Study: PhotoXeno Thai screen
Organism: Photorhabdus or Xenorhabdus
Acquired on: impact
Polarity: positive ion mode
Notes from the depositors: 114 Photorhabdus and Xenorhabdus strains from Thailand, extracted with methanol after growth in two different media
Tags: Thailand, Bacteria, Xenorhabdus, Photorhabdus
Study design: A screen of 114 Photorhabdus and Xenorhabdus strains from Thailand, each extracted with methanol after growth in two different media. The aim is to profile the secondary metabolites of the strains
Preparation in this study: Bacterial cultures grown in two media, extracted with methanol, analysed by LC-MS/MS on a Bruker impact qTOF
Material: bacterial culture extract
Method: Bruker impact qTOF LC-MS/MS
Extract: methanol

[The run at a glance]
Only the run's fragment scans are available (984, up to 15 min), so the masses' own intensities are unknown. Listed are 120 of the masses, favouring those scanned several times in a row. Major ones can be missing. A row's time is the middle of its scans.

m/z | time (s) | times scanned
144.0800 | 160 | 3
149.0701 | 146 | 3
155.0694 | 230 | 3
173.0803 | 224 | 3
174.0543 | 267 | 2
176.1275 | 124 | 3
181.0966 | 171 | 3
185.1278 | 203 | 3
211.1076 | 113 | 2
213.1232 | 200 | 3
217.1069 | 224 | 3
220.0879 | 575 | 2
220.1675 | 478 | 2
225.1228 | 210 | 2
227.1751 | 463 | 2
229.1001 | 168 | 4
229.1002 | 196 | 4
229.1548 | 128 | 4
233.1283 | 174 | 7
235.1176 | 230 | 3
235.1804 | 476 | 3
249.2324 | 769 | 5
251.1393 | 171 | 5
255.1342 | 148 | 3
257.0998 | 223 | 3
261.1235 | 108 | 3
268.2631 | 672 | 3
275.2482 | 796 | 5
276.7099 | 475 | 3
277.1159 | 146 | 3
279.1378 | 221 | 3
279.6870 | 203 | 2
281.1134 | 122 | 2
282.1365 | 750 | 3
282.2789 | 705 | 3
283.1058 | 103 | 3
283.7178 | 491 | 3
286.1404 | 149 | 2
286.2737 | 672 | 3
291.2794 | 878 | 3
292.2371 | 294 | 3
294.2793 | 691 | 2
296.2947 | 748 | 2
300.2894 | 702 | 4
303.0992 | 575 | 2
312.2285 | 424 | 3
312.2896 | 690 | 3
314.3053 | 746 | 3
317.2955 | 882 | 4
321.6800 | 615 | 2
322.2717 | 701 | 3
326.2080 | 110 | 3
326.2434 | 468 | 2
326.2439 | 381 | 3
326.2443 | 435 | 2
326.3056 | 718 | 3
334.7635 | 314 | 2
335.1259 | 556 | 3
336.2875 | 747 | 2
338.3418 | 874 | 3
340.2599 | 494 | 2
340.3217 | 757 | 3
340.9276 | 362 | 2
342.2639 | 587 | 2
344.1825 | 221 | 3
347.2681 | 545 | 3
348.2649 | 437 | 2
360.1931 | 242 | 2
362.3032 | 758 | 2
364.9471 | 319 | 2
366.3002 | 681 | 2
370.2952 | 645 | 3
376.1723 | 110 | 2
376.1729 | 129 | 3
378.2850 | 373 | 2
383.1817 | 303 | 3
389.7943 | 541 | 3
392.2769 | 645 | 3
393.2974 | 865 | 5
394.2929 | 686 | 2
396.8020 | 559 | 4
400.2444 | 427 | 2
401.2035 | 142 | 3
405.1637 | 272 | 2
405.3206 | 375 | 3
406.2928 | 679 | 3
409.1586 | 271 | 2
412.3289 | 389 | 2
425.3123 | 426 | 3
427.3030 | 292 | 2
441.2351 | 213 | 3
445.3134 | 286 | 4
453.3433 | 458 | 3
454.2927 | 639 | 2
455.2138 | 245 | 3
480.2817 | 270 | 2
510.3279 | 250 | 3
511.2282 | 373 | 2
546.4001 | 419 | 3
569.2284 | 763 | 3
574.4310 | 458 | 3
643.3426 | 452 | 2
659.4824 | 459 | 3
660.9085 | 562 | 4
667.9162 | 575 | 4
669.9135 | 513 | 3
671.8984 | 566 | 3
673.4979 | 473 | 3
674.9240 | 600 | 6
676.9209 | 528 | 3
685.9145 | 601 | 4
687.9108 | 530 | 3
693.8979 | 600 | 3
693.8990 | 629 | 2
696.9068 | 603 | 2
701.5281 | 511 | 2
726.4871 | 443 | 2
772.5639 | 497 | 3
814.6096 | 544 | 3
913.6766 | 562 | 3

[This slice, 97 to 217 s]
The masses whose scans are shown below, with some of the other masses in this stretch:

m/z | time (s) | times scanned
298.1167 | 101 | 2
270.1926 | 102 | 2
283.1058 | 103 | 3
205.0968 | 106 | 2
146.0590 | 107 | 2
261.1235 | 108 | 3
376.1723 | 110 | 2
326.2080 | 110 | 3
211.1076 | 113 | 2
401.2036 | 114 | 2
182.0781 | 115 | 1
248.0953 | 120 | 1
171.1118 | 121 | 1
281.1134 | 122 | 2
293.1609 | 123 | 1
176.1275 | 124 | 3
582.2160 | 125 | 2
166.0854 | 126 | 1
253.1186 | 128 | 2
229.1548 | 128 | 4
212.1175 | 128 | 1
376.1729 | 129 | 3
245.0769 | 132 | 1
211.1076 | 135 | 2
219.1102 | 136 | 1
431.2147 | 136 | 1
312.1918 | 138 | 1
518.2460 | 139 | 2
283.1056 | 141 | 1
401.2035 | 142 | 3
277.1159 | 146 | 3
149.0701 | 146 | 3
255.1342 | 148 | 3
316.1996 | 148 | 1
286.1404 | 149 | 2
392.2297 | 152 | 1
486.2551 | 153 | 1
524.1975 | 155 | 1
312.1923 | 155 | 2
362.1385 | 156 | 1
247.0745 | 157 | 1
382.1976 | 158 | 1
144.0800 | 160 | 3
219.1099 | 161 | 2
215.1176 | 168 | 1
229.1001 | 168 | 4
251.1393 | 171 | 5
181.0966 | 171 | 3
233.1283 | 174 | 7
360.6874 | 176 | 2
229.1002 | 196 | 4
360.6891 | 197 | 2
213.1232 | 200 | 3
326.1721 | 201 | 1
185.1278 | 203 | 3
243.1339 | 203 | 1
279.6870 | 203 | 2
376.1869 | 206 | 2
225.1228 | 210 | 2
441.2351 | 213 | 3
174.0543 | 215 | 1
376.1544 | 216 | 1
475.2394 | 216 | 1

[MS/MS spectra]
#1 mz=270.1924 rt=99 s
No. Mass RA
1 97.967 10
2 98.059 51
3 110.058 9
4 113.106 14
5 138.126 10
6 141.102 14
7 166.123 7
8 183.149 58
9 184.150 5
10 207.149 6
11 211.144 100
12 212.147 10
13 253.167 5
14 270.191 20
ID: Ion C12H24N5O2+, likely [M+H]+ of C12H23N5O2; structure open. Estimated probability 0.95. Likely class: Carboxylic acids and derivatives.
Peak assignments: 270.191 C12H24N5O2+ precursor | 253.167 C12H21N4O2+ | 211.144 C11H19N2O2+ | 183.149 C10H19N2O+ | 166.123 C10H16NO+ | 141.102 C7H13N2O+ | 138.126 C9H16N+ | 113.106 C6H13N2+ | 110.058 C6H8NO+ | 98.059 C5H8NO+
Structure candidates for C12H23N5O2 [M+H]+, most likely first: 44% cyclo(L-Leu-Arg), CC(C)CC1NC(=O)C(CCCNC(=N)N)NC1=O | 7% CCC(C)C1NC(=O)C(CCCNC(=N)N)NC1=O (in silico) | 49% other

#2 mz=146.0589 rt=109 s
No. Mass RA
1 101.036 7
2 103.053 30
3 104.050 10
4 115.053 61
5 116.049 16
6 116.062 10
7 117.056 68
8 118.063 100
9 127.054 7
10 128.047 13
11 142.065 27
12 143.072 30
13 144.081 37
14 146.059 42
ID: The ion is C9H8NO+. Possibly formed in the source. Estimated probability 1.00.
Peak assignments: 146.059 C9H8NO+ precursor | 128.047 C9H6N+ | 118.063 C8H8N+ | 116.049 C8H6N+ | 104.050 C7H6N+ | 103.053 C8H7+

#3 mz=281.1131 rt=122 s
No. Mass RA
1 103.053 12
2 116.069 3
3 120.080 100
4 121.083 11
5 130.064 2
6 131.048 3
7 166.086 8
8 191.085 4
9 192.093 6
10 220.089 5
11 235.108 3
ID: Ion C13H17N2O5+, likely [M+H]+ of C13H16N2O5; structure open. Estimated probability 0.99.
Peak assignments: 166.086 C9H12NO2+ | 120.080 C8H10N+ | 103.053 C8H7+

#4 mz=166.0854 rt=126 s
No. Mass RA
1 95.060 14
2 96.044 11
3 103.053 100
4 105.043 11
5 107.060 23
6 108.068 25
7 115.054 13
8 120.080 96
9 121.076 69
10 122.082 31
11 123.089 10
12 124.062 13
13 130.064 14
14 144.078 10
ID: The ion is C9H12NO2+. Possibly formed in the source. Estimated probability 1.00.
Peak assignments: 130.064 C9H8N+ | 120.080 C8H10N+ | 103.053 C8H7+ | 96.044 C5H6NO+

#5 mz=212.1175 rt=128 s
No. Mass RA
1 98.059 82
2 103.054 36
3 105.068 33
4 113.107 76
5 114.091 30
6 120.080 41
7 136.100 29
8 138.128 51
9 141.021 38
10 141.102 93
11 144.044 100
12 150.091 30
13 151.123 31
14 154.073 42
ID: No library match. No formula scored well. Fragments with one fitting formula: 151.123 C9H15N2+, 138.128 C9H16N+.

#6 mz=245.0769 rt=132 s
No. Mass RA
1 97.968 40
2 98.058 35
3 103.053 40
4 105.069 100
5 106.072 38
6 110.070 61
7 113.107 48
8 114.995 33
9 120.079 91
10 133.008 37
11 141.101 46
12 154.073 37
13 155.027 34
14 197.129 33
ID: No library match. No formula scored well. Fragments with one fitting formula: 113.107 C6H13N2+.

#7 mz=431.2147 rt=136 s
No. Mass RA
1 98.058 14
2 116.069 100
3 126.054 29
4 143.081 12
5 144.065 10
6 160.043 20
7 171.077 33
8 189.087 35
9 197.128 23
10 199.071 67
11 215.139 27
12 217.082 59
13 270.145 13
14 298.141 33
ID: Ion C18H31N4O8+, likely [M+H]+ of C18H30N4O8; structure open. Estimated probability 0.85.
Peak assignments: 215.139 C10H19N2O3+ | 199.071 C8H11N2O4+ | 197.128 C10H17N2O2+ | 189.087 C7H13N2O4+ | 171.077 C7H11N2O3+ | 144.065 C6H10NO3+ | 143.081 C6H11N2O2+ | 126.054 C6H8NO2+ | 116.069 C5H10NO2+ | 98.058 C5H8NO+

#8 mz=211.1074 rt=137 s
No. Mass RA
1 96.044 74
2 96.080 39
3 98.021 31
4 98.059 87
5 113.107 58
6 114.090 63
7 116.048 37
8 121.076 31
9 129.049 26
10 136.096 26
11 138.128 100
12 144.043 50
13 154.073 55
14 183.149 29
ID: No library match. No formula scored well. Fragments with one fitting formula: 113.107 C6H13N2+.

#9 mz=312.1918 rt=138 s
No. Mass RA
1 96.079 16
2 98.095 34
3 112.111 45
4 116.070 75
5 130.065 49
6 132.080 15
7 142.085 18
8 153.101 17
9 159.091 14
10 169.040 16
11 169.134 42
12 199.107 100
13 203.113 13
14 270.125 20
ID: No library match. No formula scored well. Fragments with one fitting formula: 116.070 C5H10NO2+, 112.111 C7H14N+, 98.095 C6H12N+.

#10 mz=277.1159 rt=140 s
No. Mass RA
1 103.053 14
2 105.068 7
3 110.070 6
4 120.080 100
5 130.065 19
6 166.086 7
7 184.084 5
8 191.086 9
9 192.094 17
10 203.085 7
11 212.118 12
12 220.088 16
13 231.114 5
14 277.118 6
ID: Ion formula probably C14H17N2O4+. This scan alone may not settle the call. Estimated probability 0.83.
Peak assignments: 277.118 C14H17N2O4+ precursor | 166.086 C9H12NO2+ | 130.065 C9H8N+ | 120.080 C8H10N+ | 105.068 C8H9+ | 103.053 C8H7+

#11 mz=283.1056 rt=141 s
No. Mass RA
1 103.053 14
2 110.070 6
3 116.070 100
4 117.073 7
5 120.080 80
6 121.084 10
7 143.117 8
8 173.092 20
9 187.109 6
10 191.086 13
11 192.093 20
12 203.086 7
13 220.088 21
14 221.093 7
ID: Reads as metal adduct ion. Estimated probability 0.52.

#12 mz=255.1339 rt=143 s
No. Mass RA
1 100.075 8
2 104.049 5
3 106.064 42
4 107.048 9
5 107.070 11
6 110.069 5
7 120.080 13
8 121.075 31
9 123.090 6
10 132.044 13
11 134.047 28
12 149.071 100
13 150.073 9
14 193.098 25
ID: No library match. Formula candidates: C12H19N2O4+, score 0.13.

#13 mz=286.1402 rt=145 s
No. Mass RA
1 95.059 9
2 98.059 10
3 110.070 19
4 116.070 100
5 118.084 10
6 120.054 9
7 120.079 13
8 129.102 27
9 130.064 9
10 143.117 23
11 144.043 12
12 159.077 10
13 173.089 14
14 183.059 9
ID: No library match. No formula scored well. Fragments with one fitting formula: 118.084 C5H12NO2+, 116.070 C5H10NO2+.

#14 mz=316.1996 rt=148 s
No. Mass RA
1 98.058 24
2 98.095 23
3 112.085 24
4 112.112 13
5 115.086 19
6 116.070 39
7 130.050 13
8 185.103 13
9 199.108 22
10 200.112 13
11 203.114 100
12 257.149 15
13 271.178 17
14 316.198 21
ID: Ion formula probably C13H26N5O4+. This scan alone may not settle the call. Estimated probability 0.61.
Peak assignments: 316.198 C13H26N5O4+ precursor | 271.178 C12H23N4O3+ | 257.149 C12H21N2O4+ | 203.114 C7H15N4O3+ | 200.112 C7H14N5O2+ | 199.108 C9H15N2O3+ | 185.103 C7H13N4O2+ | 130.050 C5H8NO3+ | 116.070 C5H10NO2+ | 115.086 C5H11N2O+ | 112.112 C7H14N+ | 112.085 C5H10N3+ | 98.095 C6H12N+ | 98.058 C5H8NO+

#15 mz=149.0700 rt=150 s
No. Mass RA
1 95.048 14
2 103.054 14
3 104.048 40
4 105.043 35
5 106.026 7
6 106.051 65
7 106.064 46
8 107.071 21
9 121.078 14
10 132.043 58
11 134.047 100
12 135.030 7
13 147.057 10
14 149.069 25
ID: The ion is C8H9N2O+. Estimated probability 1.00.
Peak assignments: 149.069 C8H9N2O+ precursor | 132.043 C8H6NO+ | 106.064 C7H8N+ | 105.043 C6H5N2+ | 104.048 C7H6N+ | 95.048 C6H7O+

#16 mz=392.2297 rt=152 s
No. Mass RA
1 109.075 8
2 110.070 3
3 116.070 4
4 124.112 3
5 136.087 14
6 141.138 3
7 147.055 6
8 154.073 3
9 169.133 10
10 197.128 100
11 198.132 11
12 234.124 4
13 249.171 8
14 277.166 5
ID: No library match. Formula candidates: C24H30N3O2+, score 0.45.

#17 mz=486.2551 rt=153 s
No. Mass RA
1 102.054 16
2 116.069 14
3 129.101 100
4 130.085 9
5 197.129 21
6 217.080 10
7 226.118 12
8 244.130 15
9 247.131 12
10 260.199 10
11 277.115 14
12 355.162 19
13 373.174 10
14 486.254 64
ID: Ion formula probably C21H36N5O8+. This scan alone may not settle the call. Estimated probability 0.73.
Peak assignments: 486.254 C21H36N5O8+ precursor | 373.174 C20H25N2O5+ | 260.199 C17H26NO+ | 247.131 C15H19O3+ | 226.118 C10H16N3O3+ | 217.080 C8H13N2O5+ | 130.085 C6H12NO2+ | 116.069 C5H10NO2+ | 102.054 C4H8NO2+

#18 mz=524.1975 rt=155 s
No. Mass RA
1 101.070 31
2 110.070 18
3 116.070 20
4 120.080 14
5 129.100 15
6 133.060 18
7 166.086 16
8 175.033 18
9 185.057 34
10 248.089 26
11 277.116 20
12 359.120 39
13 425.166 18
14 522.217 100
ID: Ion C22H30N5O10+, likely [M+H]+ of C22H29N5O10; structure open. Estimated probability 0.92. Likely class: Polypeptides.
Peak assignments: 425.166 C18H25N4O8+ | 277.116 C14H17N2O4+ | 175.033 C5H7N2O5+ | 166.086 C9H12NO2+ | 133.060 C4H9N2O3+ | 120.080 C8H10N+ | 116.070 C5H10NO2+ | 110.070 C5H8N3+ | 101.070 C4H9N2O+
Structure candidates for C22H29N5O10 [M+H]+, most likely first: 16% NC(=O)CCC(NC(=O)C(CC(=O)O)NC(=O)C(N)CC(=O)O)C(=O)NC(Cc1ccccc1)C(=O)O (in silico) | 84% other

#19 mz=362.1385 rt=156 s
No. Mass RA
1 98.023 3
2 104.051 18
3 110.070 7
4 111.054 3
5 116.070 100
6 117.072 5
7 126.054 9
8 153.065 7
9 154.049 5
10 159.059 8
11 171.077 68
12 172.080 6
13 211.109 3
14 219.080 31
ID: Tentatively Asp-Met-Pro, CSCCC(NC(=O)C(N)CC(=O)O)C(=O)N1CCCC1C(=O)O or a related isomer (C14H23N3O6S, [M+H]+). Estimated probability 0.52. Likely class: Carboxylic acids and derivatives.
Peak assignments: 219.080 C8H15N2O3S+ | 171.077 C7H11N2O3+ | 159.059 C6H11N2OS+ | 154.049 C7H8NO3+ | 153.065 C7H9N2O2+ | 126.054 C6H8NO2+ | 116.070 C5H10NO2+ | 110.070 C5H8N3+ | 104.051 C4H10NS+
Structure candidates for C14H23N3O6S [M+H]+, most likely first: 41% Asp-Met-Pro, CSCCC(NC(=O)C(N)CC(=O)O)C(=O)N1CCCC1C(=O)O | 4% Met-Asp-Pro, CSCCC(N)C(=O)NC(CC(=O)O)C(=O)N1CCCC1C(=O)O | 55% other

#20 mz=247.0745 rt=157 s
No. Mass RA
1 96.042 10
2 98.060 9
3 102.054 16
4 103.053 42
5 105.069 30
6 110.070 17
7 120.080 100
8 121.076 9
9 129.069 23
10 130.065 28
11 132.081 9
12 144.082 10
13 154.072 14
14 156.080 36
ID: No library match. No formula scored well. Fragments with one fitting formula: 102.054 C4H8NO2+.

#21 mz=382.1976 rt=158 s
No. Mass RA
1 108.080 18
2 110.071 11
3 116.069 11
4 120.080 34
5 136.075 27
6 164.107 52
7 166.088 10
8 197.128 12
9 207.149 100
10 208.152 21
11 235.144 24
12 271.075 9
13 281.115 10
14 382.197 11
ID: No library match. Formula candidates: C16H33NO7P+, score 0.39. Fragments with one fitting formula: 116.069 C5H10NO2+.

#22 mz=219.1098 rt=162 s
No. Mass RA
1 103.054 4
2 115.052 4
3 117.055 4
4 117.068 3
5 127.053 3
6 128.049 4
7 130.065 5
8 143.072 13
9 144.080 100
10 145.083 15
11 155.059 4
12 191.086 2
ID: Ion formula probably C12H15N2O2+. This scan alone may not settle the call. Estimated probability 0.80.
Peak assignments: 155.059 C10H7N2+ | 144.080 C10H10N+ | 130.065 C9H8N+ | 103.054 C8H7+

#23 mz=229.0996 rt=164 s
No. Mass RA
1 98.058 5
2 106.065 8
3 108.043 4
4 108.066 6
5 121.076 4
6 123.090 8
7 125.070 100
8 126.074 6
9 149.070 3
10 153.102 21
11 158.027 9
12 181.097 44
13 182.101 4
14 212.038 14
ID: Tentatively cyclo(methionylpropyl), CSCCC1NC(=O)C2CCCN2C1=O or a related isomer (C10H16N2O2S, [M+H]+). Estimated probability 0.51.
Peak assignments: 181.097 C9H13N2O2+ | 158.027 C6H8NO2S+ | 153.102 C8H13N2O+ | 125.070 C6H9N2O+ | 123.090 C7H11N2+ | 106.065 C7H8N+ | 98.058 C5H8NO+

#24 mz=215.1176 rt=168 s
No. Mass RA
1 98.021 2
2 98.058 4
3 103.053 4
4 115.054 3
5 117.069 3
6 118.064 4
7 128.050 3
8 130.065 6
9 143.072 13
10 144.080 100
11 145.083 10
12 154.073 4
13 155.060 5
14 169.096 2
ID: Ion C13H15N2O+, likely [M+H]+ of C13H14N2O; structure open. Estimated probability 0.94. Likely class: Indoles and derivatives.
Peak assignments: 155.060 C10H7N2+ | 144.080 C10H10N+ | 130.065 C9H8N+ | 103.053 C8H7+ | 98.058 C5H8NO+
Structure candidates for C13H14N2O [M+H]+, most likely first: 13% C3 1 N-Acyl Tryptamine, C=CC(=O)NCCc1c[nH]c2ccccc12 | 87% other

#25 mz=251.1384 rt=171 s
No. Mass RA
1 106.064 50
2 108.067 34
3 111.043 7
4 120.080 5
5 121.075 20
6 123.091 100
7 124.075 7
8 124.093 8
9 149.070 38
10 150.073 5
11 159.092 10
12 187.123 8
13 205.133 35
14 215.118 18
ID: Ion formula probably C13H19N2O3+. Another ion of the same compound would help confirm this. Estimated probability 0.64.
Peak assignments: 215.118 C13H15N2O+ | 205.133 C12H17N2O+ | 187.123 C12H15N2+ | 159.092 C10H11N2+ | 149.070 C8H9N2O+ | 124.075 C7H10NO+ | 123.091 C7H11N2+ | 121.075 C7H9N2+ | 120.080 C8H10N+ | 111.043 C6H7O2+ | 106.064 C7H8N+

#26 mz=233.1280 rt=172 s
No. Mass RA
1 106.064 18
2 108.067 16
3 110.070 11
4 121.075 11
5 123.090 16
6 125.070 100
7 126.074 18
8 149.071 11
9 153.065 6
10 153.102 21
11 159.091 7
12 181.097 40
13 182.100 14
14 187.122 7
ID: Ion formula probably C13H17N2O2+. This scan alone may not settle the call. Estimated probability 0.71.
Peak assignments: 187.122 C12H15N2+ | 181.097 C9H13N2O2+ | 159.091 C10H11N2+ | 153.102 C8H13N2O+ | 153.065 C7H9N2O2+ | 149.071 C8H9N2O+ | 125.070 C6H9N2O+ | 123.090 C7H11N2+ | 121.075 C7H9N2+ | 106.064 C7H8N+

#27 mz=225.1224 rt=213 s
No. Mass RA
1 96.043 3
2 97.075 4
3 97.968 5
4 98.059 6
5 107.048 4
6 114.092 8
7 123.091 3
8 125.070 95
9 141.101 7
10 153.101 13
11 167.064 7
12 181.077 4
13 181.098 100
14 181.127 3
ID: Ion C11H17N2O3+, likely [M+H]+ of C11H16N2O3; structure open. Estimated probability 0.83.
Peak assignments: 181.098 C9H13N2O2+ | 153.101 C8H13N2O+ | 141.101 C7H13N2O+ | 125.070 C6H9N2O+ | 114.092 C6H12NO+ | 107.048 C7H7O+ | 98.059 C5H8NO+

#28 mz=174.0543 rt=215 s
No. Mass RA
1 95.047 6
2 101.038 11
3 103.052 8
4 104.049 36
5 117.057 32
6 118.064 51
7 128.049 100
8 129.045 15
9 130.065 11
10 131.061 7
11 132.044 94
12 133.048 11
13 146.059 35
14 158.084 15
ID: The ion is C10H8NO2+. Estimated probability 1.00. Likely class: Indoles and derivatives.
Peak assignments: 146.059 C9H8NO+ | 132.044 C8H6NO+ | 130.065 C9H8N+ | 128.049 C9H6N+ | 118.064 C8H8N+ | 104.049 C7H6N+ | 101.038 C8H5+

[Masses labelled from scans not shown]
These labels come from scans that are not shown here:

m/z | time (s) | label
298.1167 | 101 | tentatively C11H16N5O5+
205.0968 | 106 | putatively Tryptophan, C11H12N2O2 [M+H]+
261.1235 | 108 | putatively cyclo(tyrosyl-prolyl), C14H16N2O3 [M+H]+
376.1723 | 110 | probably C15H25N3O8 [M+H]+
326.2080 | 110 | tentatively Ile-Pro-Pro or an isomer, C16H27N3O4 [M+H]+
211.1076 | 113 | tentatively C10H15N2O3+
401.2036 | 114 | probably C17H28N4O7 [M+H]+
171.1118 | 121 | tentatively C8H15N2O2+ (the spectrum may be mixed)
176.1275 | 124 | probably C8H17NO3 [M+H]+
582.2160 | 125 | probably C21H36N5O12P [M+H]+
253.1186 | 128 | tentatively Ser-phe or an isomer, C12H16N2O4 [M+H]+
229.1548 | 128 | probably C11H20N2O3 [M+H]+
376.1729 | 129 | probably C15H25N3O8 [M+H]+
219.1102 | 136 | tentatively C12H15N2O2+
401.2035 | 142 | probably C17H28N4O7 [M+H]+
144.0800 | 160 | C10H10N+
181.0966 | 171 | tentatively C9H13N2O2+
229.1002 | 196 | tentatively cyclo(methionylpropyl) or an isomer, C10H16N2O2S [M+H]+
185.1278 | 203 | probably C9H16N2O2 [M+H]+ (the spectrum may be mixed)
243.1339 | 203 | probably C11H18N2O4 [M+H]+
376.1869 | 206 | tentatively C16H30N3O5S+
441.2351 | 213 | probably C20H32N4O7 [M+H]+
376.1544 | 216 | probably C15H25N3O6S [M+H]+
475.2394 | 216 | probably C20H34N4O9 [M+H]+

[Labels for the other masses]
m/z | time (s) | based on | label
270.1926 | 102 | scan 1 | probably C12H23N5O2 [M+H]+
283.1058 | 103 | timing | probably [M+Na]+ of the molecule that gives 261.1235 (putatively cyclo(tyrosyl-prolyl))
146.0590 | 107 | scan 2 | C9H8NO+
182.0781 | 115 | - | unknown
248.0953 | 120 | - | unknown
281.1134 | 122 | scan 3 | probably C13H16N2O5 [M+H]+
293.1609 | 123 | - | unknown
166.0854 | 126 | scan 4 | C9H12NO2+
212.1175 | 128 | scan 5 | unknown
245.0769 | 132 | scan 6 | unknown
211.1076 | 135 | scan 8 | unknown
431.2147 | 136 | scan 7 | probably C18H30N4O8 [M+H]+
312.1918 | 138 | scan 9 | unknown
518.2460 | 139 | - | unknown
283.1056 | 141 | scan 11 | probably a metal adduct ion
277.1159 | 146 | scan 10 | tentatively C14H17N2O4+
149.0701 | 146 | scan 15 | C8H9N2O+
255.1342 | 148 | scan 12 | unknown
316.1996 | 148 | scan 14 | tentatively C13H26N5O4+
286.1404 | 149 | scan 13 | unknown
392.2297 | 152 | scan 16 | unknown
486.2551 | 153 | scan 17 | tentatively C21H36N5O8+
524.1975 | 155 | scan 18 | probably C22H29N5O10 [M+H]+
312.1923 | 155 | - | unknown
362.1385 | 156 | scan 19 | tentatively Asp-Met-Pro or an isomer, C14H23N3O6S [M+H]+
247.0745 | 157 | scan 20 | unknown
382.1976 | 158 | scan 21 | unknown
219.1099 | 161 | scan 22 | tentatively C12H15N2O2+
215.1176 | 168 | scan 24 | probably C13H14N2O [M+H]+
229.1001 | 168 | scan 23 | tentatively cyclo(methionylpropyl) or an isomer, C10H16N2O2S [M+H]+
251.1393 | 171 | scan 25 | tentatively C13H19N2O3+
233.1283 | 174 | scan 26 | tentatively C13H17N2O2+
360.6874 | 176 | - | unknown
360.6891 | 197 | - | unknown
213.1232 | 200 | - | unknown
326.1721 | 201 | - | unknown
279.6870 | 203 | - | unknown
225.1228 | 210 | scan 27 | probably C11H16N2O3 [M+H]+
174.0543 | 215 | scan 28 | C10H8NO2+

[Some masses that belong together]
- At 108 s, 2 masses probably come from one molecule, putatively cyclo(tyrosyl-prolyl) (C14H16N2O3): 261.1235 [M+H]+ and 283.1058 [M+Na]+.